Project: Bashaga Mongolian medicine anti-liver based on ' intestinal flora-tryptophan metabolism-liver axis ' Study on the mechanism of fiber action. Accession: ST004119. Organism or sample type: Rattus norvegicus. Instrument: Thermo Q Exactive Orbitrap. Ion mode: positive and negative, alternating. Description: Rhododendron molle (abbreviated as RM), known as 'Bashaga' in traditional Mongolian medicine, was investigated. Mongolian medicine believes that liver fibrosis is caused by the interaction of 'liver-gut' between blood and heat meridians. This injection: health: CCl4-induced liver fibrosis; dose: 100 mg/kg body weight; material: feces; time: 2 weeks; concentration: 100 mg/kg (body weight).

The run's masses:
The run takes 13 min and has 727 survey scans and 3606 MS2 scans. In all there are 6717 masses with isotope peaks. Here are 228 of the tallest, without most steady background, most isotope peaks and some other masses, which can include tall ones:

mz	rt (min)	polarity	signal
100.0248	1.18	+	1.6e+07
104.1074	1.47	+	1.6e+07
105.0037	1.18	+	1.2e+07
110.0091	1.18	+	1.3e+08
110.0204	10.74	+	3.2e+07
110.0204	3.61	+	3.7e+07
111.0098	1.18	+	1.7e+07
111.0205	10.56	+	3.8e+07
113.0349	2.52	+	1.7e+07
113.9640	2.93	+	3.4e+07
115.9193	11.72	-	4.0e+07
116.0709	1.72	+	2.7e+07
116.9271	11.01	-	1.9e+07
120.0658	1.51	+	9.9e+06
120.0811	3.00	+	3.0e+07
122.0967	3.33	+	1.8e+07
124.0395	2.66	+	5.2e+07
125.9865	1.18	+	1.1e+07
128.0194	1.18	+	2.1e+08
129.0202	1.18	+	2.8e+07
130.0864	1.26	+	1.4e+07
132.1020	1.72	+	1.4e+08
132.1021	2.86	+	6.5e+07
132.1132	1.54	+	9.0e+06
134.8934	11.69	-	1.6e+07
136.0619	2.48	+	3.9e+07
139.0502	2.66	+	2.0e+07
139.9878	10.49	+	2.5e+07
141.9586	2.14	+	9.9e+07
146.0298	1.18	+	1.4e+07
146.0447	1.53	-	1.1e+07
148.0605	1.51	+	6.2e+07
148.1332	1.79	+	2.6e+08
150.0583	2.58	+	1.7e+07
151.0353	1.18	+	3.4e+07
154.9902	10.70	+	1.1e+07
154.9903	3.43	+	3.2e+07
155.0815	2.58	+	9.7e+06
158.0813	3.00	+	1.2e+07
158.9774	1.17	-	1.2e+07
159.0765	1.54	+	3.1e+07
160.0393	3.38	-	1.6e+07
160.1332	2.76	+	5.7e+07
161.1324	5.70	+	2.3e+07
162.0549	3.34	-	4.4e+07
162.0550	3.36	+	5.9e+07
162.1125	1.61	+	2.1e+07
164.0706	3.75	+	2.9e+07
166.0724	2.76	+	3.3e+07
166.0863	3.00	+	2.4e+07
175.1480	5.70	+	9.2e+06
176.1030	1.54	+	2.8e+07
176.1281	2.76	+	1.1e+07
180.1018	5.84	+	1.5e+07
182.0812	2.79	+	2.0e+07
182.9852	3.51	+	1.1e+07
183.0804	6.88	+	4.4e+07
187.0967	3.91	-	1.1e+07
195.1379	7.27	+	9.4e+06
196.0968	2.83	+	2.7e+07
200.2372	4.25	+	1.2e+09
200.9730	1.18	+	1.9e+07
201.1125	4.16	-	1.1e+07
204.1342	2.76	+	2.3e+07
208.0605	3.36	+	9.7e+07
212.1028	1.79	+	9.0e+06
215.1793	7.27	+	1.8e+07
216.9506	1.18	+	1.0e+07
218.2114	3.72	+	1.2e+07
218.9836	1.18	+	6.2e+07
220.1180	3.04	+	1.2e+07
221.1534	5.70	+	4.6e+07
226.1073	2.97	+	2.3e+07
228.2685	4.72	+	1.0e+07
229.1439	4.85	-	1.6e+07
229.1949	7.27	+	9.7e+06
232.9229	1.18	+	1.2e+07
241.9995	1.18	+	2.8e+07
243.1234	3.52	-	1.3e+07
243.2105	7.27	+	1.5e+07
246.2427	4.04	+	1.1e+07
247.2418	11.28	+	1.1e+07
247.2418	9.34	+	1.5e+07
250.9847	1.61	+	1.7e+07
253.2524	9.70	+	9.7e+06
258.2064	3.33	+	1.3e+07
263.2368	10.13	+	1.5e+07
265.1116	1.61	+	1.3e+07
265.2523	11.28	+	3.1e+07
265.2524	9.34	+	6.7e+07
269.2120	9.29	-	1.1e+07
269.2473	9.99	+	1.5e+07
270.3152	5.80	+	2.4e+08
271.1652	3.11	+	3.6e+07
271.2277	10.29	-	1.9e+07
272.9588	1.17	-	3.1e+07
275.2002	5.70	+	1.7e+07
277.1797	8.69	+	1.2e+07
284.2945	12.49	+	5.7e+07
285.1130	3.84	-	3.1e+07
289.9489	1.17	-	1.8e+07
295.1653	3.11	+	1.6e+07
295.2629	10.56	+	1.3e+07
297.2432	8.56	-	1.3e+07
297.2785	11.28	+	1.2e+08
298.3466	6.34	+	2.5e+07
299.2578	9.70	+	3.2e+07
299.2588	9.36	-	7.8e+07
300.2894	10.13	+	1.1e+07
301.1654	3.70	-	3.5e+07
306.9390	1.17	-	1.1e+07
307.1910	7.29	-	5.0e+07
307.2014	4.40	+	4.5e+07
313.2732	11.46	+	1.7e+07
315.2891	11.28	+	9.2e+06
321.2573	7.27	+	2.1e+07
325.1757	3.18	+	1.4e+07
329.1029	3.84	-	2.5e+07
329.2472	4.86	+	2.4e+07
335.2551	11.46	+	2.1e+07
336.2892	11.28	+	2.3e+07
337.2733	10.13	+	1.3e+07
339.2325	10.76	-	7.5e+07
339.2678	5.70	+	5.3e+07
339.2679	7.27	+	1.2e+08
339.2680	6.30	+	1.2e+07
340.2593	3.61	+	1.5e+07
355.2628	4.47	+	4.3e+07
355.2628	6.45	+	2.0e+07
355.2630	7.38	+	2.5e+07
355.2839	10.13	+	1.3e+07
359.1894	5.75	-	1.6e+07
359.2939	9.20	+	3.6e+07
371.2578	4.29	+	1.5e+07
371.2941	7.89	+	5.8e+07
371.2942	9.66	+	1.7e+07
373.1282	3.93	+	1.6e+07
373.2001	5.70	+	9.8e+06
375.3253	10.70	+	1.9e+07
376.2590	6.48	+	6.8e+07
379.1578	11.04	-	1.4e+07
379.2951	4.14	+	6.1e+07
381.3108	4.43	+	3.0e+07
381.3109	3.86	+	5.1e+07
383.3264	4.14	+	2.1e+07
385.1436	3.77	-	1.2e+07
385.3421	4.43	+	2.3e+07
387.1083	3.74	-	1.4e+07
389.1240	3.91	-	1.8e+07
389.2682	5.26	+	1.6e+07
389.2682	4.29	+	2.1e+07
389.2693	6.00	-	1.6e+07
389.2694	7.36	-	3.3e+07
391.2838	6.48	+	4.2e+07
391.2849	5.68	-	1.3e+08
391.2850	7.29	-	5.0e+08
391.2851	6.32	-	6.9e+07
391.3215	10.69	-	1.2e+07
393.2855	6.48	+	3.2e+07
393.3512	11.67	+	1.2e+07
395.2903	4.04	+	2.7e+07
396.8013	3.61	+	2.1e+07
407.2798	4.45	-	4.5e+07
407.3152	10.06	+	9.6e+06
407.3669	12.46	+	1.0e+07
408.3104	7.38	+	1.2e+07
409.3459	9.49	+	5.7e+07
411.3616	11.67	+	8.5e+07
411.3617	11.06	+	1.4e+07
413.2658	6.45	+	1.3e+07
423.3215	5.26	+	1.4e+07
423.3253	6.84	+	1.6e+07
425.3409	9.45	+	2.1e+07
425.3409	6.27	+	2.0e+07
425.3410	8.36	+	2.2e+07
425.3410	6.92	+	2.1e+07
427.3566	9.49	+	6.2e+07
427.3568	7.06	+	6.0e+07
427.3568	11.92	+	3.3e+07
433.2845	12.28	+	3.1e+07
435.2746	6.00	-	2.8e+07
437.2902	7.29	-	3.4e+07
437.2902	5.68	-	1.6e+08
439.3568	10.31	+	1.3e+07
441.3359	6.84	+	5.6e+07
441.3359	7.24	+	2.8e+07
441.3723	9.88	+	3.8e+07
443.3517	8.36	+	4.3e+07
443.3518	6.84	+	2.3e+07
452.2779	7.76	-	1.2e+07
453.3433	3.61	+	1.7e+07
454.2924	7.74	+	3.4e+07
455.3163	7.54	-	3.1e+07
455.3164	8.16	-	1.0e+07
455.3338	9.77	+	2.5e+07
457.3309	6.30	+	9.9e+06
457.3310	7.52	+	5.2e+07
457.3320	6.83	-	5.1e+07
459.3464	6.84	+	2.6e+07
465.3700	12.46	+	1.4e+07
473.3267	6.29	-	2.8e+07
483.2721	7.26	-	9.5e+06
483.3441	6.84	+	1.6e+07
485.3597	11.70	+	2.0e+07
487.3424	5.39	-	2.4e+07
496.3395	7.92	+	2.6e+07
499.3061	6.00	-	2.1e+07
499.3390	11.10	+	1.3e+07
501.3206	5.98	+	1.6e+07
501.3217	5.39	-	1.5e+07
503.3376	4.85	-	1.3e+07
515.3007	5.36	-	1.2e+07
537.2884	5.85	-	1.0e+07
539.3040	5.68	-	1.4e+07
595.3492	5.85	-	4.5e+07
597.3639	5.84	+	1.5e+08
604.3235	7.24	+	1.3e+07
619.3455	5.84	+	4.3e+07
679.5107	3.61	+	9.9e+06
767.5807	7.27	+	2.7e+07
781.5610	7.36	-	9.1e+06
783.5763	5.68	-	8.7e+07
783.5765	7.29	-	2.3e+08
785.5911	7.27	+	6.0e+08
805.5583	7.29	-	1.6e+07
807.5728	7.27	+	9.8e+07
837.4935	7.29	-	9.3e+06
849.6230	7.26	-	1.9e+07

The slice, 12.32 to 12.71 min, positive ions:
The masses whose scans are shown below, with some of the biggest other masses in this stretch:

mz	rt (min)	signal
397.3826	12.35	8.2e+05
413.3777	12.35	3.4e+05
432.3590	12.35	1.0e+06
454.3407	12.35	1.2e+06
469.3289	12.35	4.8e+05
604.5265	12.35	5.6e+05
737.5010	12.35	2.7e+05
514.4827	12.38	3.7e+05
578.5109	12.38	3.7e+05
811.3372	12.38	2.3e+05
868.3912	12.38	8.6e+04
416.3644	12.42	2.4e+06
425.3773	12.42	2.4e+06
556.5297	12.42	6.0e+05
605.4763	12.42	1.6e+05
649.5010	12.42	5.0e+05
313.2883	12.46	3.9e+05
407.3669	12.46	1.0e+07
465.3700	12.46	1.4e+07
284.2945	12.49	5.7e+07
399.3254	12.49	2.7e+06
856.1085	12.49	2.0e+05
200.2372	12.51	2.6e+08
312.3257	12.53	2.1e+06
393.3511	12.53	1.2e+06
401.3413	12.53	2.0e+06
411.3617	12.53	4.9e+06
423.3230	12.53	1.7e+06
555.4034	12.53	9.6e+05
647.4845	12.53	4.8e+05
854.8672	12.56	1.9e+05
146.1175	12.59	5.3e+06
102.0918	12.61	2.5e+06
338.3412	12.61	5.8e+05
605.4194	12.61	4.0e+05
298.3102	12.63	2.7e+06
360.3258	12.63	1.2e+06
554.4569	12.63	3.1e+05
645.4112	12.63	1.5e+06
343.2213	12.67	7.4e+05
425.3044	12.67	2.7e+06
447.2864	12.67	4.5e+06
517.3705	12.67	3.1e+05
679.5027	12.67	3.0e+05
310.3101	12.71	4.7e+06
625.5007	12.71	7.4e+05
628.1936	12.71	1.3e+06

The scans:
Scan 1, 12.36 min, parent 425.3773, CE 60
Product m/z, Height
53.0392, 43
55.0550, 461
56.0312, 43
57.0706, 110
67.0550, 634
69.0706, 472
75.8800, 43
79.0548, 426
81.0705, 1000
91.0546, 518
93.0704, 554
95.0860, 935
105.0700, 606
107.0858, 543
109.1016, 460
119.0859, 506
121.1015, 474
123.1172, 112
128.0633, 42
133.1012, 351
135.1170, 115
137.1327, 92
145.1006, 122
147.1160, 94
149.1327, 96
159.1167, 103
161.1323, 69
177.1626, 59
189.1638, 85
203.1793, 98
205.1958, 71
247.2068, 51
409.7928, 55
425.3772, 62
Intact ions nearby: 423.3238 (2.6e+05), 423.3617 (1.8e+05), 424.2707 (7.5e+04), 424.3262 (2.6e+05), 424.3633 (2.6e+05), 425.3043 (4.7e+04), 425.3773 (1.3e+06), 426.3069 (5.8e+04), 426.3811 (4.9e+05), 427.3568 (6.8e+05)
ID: Composition C30H49O+; not identified further.
Fragment ions:
- 425.3772 C30H49O+ (precursor)
- 247.2068 C17H27O+
- 205.1958 C15H25+
- 203.1793 C15H23+
- 189.1638 C14H21+
- 161.1323 C12H17+
- 159.1167 C12H15+
- 149.1327 C11H17+
- 137.1327 C10H17+
- 135.1170 C10H15+
- 133.1012 C10H13+
- 123.1172 C9H15+
- 121.1015 C9H13+
- 119.0859 C9H11+
- 109.1016 C8H13+
- 107.0858 C8H11+
- 105.0700 C8H9+
- 95.0860 C7H11+
- 93.0704 C7H9+
- 91.0546 C7H7+
- 81.0705 C6H9+
- 79.0548 C6H7+
- 69.0706 C5H9+
- 67.0550 C5H7+
- 57.0706 C4H9+
- 55.0550 C4H7+
- 53.0392 C4H5+

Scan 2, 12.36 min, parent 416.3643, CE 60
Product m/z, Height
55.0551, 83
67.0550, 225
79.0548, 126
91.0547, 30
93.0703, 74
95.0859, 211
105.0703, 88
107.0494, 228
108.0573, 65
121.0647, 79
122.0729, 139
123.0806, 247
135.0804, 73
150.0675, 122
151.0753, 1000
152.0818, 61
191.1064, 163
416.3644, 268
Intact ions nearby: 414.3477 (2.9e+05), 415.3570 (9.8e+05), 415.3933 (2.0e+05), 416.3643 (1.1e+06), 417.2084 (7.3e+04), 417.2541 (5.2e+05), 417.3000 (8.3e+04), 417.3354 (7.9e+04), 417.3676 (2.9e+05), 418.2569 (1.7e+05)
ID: By mass alone: 123.0806 C8H11O+, 107.0494 C7H7O+, 105.0703 C8H9+, 95.0859 C7H11+, 93.0703 C7H9+, 79.0548 C6H7+, 67.0550 C5H7+.

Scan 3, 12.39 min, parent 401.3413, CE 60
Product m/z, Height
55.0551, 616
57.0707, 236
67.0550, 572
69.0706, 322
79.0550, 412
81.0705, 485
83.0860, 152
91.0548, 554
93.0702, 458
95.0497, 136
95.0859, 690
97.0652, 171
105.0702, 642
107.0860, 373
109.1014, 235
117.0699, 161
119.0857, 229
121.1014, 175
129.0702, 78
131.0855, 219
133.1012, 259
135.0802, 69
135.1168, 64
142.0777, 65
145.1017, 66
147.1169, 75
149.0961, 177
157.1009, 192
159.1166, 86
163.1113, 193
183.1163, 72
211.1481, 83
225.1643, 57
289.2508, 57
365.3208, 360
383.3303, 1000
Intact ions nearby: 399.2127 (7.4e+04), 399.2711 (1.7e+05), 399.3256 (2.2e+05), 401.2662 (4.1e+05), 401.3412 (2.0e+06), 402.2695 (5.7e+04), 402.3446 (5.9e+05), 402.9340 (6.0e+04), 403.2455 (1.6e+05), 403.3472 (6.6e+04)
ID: Likely formula C27H44O2 ([M+H]+, ion C27H45O2+).
Fragment ions:
- 365.3208 C27H41+
- 211.1481 C16H19+
- 159.1166 C12H15+
- 157.1009 C12H13+
- 149.0961 C10H13O+
- 147.1169 C11H15+
- 145.1017 C11H13+
- 135.1168 C10H15+
- 135.0802 C9H11O+
- 133.1012 C10H13+
- 131.0855 C10H11+
- 129.0702 C10H9+
- 121.1014 C9H13+
- 119.0857 C9H11+
- 117.0699 C9H9+
- 109.1014 C8H13+
- 107.0860 C8H11+
- 105.0702 C8H9+
- 97.0652 C6H9O+
- 95.0859 C7H11+
- 95.0497 C6H7O+
- 93.0702 C7H9+
- 91.0548 C7H7+
- 83.0860 C6H11+
- 81.0705 C6H9+
- 79.0550 C6H7+
- 69.0706 C5H9+
- 67.0550 C5H7+
- 57.0707 C4H9+
- 55.0551 C4H7+
Candidates for C27H44O2 [M+H]+, with the chance of each:
- 10% C=C1CCC(O)CC1=CC=C1C(O)CCC2(C)C1CCC2C(C)CCCC(C)C
- 8% alfacalcidol, C=C1C(=CC=C2CCCC3(C)C2CCC3C(C)CCCC(C)C)CC(O)CC1O
- 5% C=C1CCC(O)CC1=CC=C1CCCC2(C)C(C(C)CCCC(C)C)CC(O)C12
- 5% C=C1CCC(O)CC1=CC(O)=C1CCCC2(C)C1CCC2C(C)CCCC(C)C
- 3% cholesta-5,7-dien-3beta,25-diol, CC(CCCC(C)(C)O)C1CCC2C3=CC=C4CC(O)CCC4(C)C3CCC21C
- 69% something else

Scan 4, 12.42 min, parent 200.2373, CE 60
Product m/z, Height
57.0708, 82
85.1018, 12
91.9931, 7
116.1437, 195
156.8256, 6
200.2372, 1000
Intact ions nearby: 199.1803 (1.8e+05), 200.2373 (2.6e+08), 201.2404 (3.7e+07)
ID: Composition C13H30N+; not identified further. Class: Organonitrogen compounds.
Fragment ions:
- 200.2372 C13H30N+ (precursor)
- 116.1437 C7H18N+
- 85.1018 C6H13+
- 57.0708 C4H9+

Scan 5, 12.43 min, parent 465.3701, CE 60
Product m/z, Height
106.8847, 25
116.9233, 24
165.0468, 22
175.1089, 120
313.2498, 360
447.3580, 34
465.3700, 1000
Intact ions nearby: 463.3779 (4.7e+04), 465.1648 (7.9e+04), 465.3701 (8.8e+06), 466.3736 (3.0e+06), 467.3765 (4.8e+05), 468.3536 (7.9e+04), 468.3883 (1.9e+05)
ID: Ion formula probably C30H50NaO2+. This scan alone may not settle the call.

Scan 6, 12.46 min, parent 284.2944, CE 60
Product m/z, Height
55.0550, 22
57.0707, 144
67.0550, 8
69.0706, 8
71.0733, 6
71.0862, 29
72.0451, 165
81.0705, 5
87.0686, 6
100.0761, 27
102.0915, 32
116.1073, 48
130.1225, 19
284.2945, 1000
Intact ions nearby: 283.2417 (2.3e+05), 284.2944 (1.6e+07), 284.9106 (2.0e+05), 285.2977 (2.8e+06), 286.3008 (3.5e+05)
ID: Tentatively N,N-dimethylhexadecanamide, CCCCCCCCCCCCCCCC(=O)N(C)C or a related isomer (C18H37NO, [M+H]+). Class: Fatty Acyls.
Fragment ions:
- 284.2945 C18H38NO+ (precursor)
- 130.1225 C7H16NO+
- 116.1073 C6H14NO+
- 102.0915 C5H12NO+
- 100.0761 C5H10NO+
- 72.0451 C3H6NO+
- 71.0862 C5H11+
- 69.0706 C5H9+
- 67.0550 C5H7+
- 57.0707 C4H9+
- 55.0550 C4H7+

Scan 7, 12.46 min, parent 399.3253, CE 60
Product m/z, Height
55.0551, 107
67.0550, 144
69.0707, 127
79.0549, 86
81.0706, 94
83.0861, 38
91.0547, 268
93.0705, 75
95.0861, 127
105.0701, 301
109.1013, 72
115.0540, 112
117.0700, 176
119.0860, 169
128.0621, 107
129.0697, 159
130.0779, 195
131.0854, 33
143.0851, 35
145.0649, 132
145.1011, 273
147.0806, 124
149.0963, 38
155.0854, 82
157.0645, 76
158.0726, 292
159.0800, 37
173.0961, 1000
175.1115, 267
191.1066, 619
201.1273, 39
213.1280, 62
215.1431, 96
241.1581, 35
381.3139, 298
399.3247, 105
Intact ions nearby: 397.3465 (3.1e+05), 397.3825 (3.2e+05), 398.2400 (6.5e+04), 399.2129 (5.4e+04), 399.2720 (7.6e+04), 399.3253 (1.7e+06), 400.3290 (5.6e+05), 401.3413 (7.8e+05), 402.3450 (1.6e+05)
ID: Tentatively CC(C)CCCC(C)C1CCC2C3=C(CCC21C)C1(C)CCC(O)CC1=CC3=O or a related isomer (C27H42O2, [M+H]+).
Fragment ions:
- 399.3247 C27H43O2+ (precursor)
- 215.1431 C15H19O+
- 213.1280 C15H17O+
- 191.1066 C12H15O2+
- 175.1115 C12H15O+
- 173.0961 C12H13O+
- 158.0726 C11H10O+•
- 157.0645 C11H9O+
- 155.0854 C12H11+
- 147.0806 C10H11O+
- 145.1011 C11H13+
- 145.0649 C10H9O+
- 130.0779 C10H10+•
- 129.0697 C10H9+
- 128.0621 C10H8+•
- 119.0860 C9H11+
- 117.0700 C9H9+
- 115.0540 C9H7+
- 109.1013 C8H13+
- 105.0701 C8H9+
- 95.0861 C7H11+
- 93.0705 C7H9+
- 91.0547 C7H7+
- 81.0706 C6H9+
- 79.0549 C6H7+
- 69.0707 C5H9+
- 67.0550 C5H7+
- 55.0551 C4H7+
Candidates for C27H42O2 [M+H]+, with the chance of each:
- 23% CC(C)CCCC(C)C1CCC2C3=C(CCC21C)C1(C)CCC(O)CC1=CC3=O
- 6% CC1=C(C=CC2=CCCC3(C)C2CCC3C(C)CCCC(C)C)CC(O)CC1=O
- 6% CC(C)CCCC(C)C1CCC2C3C=CC4=CC(=O)CC(O)C4(C)C3CCC12C
- 65% something else

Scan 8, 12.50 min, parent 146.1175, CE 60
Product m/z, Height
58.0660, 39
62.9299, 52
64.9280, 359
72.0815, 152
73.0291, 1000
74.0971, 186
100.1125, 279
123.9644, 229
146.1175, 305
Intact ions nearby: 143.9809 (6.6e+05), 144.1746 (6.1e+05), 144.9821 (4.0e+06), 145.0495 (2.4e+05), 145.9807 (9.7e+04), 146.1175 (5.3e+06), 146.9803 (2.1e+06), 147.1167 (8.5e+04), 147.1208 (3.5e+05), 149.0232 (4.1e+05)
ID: Composition C7H16NO2+; not identified further.
Fragment ions:
- 146.1175 C7H16NO2+ (precursor)
- 100.1125 C6H14N+
- 74.0971 C4H12N+
- 73.0291 C3H5O2+
- 72.0815 C4H10N+

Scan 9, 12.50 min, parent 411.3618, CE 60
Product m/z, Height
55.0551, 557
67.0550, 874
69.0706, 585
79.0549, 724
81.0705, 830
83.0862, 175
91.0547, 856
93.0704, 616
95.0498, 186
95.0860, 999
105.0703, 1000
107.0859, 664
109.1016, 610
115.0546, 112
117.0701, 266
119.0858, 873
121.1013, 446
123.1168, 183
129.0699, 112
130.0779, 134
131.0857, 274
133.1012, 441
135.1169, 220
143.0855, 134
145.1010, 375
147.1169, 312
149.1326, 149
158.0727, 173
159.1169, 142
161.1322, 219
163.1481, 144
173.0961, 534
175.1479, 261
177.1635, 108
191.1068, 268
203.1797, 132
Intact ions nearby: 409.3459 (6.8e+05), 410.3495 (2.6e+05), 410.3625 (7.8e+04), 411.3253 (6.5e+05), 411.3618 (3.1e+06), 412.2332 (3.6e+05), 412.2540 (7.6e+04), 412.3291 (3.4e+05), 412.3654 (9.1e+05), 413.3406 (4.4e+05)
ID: Composition C29H47O+; not identified further.
Fragment ions:
- 203.1797 C15H23+
- 175.1479 C13H19+
- 173.0961 C12H13O+
- 163.1481 C12H19+
- 161.1322 C12H17+
- 159.1169 C12H15+
- 158.0727 C11H10O+•
- 149.1326 C11H17+
- 147.1169 C11H15+
- 145.1010 C11H13+
- 143.0855 C11H11+
- 135.1169 C10H15+
- 133.1012 C10H13+
- 131.0857 C10H11+
- 130.0779 C10H10+•
- 129.0699 C10H9+
- 123.1168 C9H15+
- 121.1013 C9H13+
- 119.0858 C9H11+
- 117.0701 C9H9+
- 115.0546 C9H7+
- 109.1016 C8H13+
- 107.0859 C8H11+
- 105.0703 C8H9+
- 95.0860 C7H11+
- 95.0498 C6H7O+
- 93.0704 C7H9+
- 91.0547 C7H7+
- 83.0862 C6H11+
- 81.0705 C6H9+
- 79.0549 C6H7+
- 69.0706 C5H9+
- 67.0550 C5H7+
- 55.0551 C4H7+

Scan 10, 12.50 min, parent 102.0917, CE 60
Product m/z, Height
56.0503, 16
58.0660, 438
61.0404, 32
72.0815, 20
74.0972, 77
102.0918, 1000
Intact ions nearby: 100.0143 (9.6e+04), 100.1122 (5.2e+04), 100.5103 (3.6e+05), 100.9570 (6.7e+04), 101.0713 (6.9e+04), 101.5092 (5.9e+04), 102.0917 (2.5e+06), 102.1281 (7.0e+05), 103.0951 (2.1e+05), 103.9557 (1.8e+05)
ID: Composition C5H12NO+; not identified further.
Fragment ions:
- 102.0918 C5H12NO+ (precursor)
- 74.0972 C4H12N+
- 72.0815 C4H10N+
- 58.0660 C3H8N+

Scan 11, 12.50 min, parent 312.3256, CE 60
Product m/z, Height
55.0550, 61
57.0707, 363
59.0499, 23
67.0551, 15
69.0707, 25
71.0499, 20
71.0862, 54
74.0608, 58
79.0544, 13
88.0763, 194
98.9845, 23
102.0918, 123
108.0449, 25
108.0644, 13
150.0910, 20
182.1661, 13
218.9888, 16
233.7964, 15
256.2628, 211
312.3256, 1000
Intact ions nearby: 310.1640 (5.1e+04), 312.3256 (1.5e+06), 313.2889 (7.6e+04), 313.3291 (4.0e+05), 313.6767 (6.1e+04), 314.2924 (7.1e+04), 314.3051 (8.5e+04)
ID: Tentatively N-(4-methylpentyl)tetradecanamide, CCCCCCCCCCCCCC(=O)NCCCC(C)C or a related isomer (C20H41NO, [M+H]+). Class: Fatty Acyls.
Fragment ions:
- 312.3256 C20H42NO+ (precursor)
- 102.0918 C5H12NO+
- 88.0763 C4H10NO+
- 74.0608 C3H8NO+
- 71.0862 C5H11+
- 71.0499 C4H7O+
- 69.0707 C5H9+
- 67.0551 C5H7+
- 59.0499 C3H7O+
- 57.0707 C4H9+
- 55.0550 C4H7+

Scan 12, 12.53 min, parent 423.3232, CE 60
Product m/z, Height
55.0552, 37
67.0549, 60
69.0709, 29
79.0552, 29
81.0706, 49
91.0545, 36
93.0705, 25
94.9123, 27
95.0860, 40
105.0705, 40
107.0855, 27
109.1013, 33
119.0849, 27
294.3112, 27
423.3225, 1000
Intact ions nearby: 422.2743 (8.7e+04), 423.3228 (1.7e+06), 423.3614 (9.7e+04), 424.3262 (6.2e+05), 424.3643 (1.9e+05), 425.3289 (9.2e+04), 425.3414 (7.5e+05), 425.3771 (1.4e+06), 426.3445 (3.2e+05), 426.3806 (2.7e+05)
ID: Composition C27H44NaO2+; not identified further. This ion alone may not settle the call.
Fragment ions:
- 423.3225 C27H44NaO2+ (precursor)
- 109.1013 C8H13+
- 107.0855 C8H11+
- 105.0705 C8H9+
- 95.0860 C7H11+
- 93.0705 C7H9+
- 91.0545 C7H7+
- 81.0706 C6H9+
- 79.0552 C6H7+
- 69.0709 C5H9+
- 67.0549 C5H7+
- 55.0552 C4H7+

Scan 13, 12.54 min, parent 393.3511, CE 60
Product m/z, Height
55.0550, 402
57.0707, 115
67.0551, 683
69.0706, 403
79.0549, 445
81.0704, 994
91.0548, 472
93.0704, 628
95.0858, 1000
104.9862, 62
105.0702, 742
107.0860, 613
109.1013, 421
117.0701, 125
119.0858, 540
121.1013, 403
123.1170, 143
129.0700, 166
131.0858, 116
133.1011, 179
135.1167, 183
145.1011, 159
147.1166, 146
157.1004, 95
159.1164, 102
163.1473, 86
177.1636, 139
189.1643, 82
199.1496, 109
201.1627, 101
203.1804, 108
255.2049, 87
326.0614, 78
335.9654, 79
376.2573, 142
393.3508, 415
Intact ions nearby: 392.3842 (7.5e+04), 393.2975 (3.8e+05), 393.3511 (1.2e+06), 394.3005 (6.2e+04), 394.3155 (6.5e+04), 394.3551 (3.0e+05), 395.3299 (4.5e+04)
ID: Ion formula probably C29H45+.
Fragment ions:
- 393.3508 C29H45+ (precursor)
- 203.1804 C15H23+
- 199.1496 C15H19+
- 189.1643 C14H21+
- 177.1636 C13H21+
- 147.1166 C11H15+
- 145.1011 C11H13+
- 135.1167 C10H15+
- 133.1011 C10H13+
- 131.0858 C10H11+
- 129.0700 C10H9+
- 123.1170 C9H15+
- 121.1013 C9H13+
- 119.0858 C9H11+
- 117.0701 C9H9+
- 109.1013 C8H13+
- 107.0860 C8H11+
- 105.0702 C8H9+
- 95.0858 C7H11+
- 93.0704 C7H9+
- 91.0548 C7H7+
- 81.0704 C6H9+
- 79.0549 C6H7+
- 69.0706 C5H9+
- 67.0551 C5H7+
- 57.0707 C4H9+
- 55.0550 C4H7+

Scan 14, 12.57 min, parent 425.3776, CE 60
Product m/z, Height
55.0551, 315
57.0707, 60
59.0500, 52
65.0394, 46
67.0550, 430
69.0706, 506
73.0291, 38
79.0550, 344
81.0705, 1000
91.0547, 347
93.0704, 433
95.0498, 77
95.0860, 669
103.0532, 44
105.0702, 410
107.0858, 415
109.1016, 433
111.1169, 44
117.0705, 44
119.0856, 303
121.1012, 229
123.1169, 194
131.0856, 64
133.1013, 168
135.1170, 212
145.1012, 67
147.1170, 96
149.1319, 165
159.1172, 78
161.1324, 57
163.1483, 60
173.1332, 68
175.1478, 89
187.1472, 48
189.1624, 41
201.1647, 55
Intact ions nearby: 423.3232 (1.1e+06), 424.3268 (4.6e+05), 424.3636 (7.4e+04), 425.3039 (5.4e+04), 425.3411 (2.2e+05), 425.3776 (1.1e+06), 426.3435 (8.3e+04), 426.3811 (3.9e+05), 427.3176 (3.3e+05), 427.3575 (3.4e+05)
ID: Composition C30H49O+; not identified further.
Fragment ions:
- 201.1647 C15H21+
- 175.1478 C13H19+
- 173.1332 C13H17+
- 163.1483 C12H19+
- 161.1324 C12H17+
- 159.1172 C12H15+
- 147.1170 C11H15+
- 145.1012 C11H13+
- 135.1170 C10H15+
- 133.1013 C10H13+
- 131.0856 C10H11+
- 123.1169 C9H15+
- 121.1012 C9H13+
- 119.0856 C9H11+
- 117.0705 C9H9+
- 111.1169 C8H15+
- 109.1016 C8H13+
- 107.0858 C8H11+
- 105.0702 C8H9+
- 95.0860 C7H11+
- 95.0498 C6H7O+
- 93.0704 C7H9+
- 91.0547 C7H7+
- 81.0705 C6H9+
- 79.0550 C6H7+
- 69.0706 C5H9+
- 67.0550 C5H7+
- 65.0394 C5H5+
- 59.0500 C3H7O+
- 57.0707 C4H9+
- 55.0551 C4H7+

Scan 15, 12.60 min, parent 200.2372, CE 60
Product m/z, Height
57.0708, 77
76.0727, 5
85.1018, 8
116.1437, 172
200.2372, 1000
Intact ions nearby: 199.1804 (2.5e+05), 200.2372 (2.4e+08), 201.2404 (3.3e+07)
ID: Composition C13H30N+; not identified further. Class: Organonitrogen compounds.
Fragment ions:
- 200.2372 C13H30N+ (precursor)
- 116.1437 C7H18N+
- 85.1018 C6H13+
- 57.0708 C4H9+

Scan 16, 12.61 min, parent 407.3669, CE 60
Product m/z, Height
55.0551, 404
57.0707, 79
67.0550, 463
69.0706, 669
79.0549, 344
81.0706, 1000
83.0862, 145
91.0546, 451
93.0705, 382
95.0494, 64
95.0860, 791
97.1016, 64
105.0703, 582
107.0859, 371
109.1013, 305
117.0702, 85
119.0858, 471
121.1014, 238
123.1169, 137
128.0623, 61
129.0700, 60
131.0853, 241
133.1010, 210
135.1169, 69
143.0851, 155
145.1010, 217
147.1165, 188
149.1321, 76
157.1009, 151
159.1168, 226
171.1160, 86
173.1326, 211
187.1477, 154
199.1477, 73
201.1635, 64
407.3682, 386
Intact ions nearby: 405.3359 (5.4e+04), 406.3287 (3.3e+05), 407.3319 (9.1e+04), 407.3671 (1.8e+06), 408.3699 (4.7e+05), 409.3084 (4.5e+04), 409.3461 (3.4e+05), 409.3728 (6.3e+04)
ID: Composition C30H47+; not identified further.
Fragment ions:
- 407.3682 C30H47+ (precursor)
- 173.1326 C13H17+
- 159.1168 C12H15+
- 157.1009 C12H13+
- 147.1165 C11H15+
- 145.1010 C11H13+
- 135.1169 C10H15+
- 133.1010 C10H13+
- 131.0853 C10H11+
- 129.0700 C10H9+
- 123.1169 C9H15+
- 121.1014 C9H13+
- 119.0858 C9H11+
- 117.0702 C9H9+
- 109.1013 C8H13+
- 107.0859 C8H11+
- 105.0703 C8H9+
- 97.1016 C7H13+
- 95.0860 C7H11+
- 93.0705 C7H9+
- 91.0546 C7H7+
- 83.0862 C6H11+
- 81.0706 C6H9+
- 79.0549 C6H7+
- 69.0706 C5H9+
- 67.0550 C5H7+
- 57.0707 C4H9+
- 55.0551 C4H7+

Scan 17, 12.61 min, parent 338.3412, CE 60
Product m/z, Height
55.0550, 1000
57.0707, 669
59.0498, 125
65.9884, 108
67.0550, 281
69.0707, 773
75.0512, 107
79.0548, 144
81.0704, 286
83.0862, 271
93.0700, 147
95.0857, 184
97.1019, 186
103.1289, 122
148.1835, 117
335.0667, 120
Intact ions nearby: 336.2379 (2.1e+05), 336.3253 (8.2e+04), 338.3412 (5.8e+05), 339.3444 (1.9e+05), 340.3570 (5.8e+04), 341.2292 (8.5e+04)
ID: Composition C22H44NO+; not identified further.
Fragment ions:
- 97.1019 C7H13+
- 95.0857 C7H11+
- 93.0700 C7H9+
- 83.0862 C6H11+
- 81.0704 C6H9+
- 79.0548 C6H7+
- 69.0707 C5H9+
- 67.0550 C5H7+
- 59.0498 C3H7O+
- 57.0707 C4H9+
- 55.0550 C4H7+

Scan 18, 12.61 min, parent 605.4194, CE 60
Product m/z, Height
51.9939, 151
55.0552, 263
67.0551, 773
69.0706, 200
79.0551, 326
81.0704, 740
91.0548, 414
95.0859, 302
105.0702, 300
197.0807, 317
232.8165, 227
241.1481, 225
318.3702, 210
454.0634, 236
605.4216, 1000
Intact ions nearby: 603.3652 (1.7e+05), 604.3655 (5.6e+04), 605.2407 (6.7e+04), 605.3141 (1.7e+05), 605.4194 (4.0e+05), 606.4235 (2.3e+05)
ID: Ion formula probably C39H57O5+.
Fragment ions:
- 605.4216 C39H57O5+ (precursor)
- 197.0807 C10H13O4+
- 105.0702 C8H9+
- 95.0859 C7H11+
- 91.0548 C7H7+
- 81.0704 C6H9+
- 79.0551 C6H7+
- 69.0706 C5H9+
- 67.0551 C5H7+
- 55.0552 C4H7+
- 51.9939 C3O+•

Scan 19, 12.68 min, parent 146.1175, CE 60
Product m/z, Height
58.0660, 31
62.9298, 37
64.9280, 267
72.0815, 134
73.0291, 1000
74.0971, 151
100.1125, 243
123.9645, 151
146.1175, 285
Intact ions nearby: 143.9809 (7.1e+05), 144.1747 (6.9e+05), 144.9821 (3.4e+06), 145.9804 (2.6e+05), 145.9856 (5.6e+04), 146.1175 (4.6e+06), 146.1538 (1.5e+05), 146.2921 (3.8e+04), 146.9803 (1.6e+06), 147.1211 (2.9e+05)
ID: Composition C7H16NO2+; not identified further.
Fragment ions:
- 146.1175 C7H16NO2+ (precursor)
- 100.1125 C6H14N+
- 74.0971 C4H12N+
- 73.0291 C3H5O2+
- 72.0815 C4H10N+

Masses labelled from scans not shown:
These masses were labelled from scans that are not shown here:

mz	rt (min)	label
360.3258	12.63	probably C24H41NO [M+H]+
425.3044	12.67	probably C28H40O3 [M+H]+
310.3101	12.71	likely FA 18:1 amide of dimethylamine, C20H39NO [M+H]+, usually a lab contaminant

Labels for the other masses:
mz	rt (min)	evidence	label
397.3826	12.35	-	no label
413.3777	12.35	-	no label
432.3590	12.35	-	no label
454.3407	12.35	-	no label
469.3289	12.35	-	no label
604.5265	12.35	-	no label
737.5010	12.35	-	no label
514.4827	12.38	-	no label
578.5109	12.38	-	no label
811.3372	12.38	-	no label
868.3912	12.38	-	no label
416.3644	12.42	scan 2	no label
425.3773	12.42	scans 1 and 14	C30H49O+
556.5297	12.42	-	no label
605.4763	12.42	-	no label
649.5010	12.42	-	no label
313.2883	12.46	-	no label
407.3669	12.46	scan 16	C30H47+
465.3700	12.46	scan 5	tentatively C30H50NaO2+
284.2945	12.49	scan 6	tentatively N,N-dimethylhexadecanamide or an isomer, C18H37NO [M+H]+, usually a lab contaminant
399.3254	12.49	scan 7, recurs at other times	tentatively CC(C)CCCC(C)C1CCC2C3=C(CCC21C)C1(C)CCC(O)CC1=CC3=O or an isomer, C27H42O2 [M+H]+ (perhaps background, or a peak's tail)
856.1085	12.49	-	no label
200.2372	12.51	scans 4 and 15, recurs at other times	C13H30N+ (perhaps background, or a peak's tail)
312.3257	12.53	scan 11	tentatively N-(4-methylpentyl)tetradecanamide or an isomer, C20H41NO [M+H]+
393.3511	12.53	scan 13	tentatively C29H45+
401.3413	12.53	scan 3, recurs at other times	probably C27H44O2 [M+H]+ (perhaps background, or a peak's tail)
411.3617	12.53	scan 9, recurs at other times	C29H47O+ (perhaps background, or a peak's tail)
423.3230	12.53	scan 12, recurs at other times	probably C27H44NaO2+ (perhaps background, or a peak's tail)
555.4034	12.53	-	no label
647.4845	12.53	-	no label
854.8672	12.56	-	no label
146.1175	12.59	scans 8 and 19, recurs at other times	C7H16NO2+ (perhaps background, or a peak's tail)
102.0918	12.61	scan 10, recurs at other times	C5H12NO+ (perhaps background, or a peak's tail)
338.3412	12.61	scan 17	C22H44NO+
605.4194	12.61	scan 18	tentatively C39H57O5+
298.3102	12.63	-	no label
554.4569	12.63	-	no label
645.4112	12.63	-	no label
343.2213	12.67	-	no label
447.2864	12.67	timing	probably [M+Na]+ of the molecule that gives 425.3044 (C28H40O3)
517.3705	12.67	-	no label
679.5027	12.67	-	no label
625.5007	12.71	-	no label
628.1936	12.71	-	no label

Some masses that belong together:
- At 12.67 min, 2 masses probably come from one molecule, C28H40O3: 425.3044 [M+H]+ and 447.2864 [M+Na]+.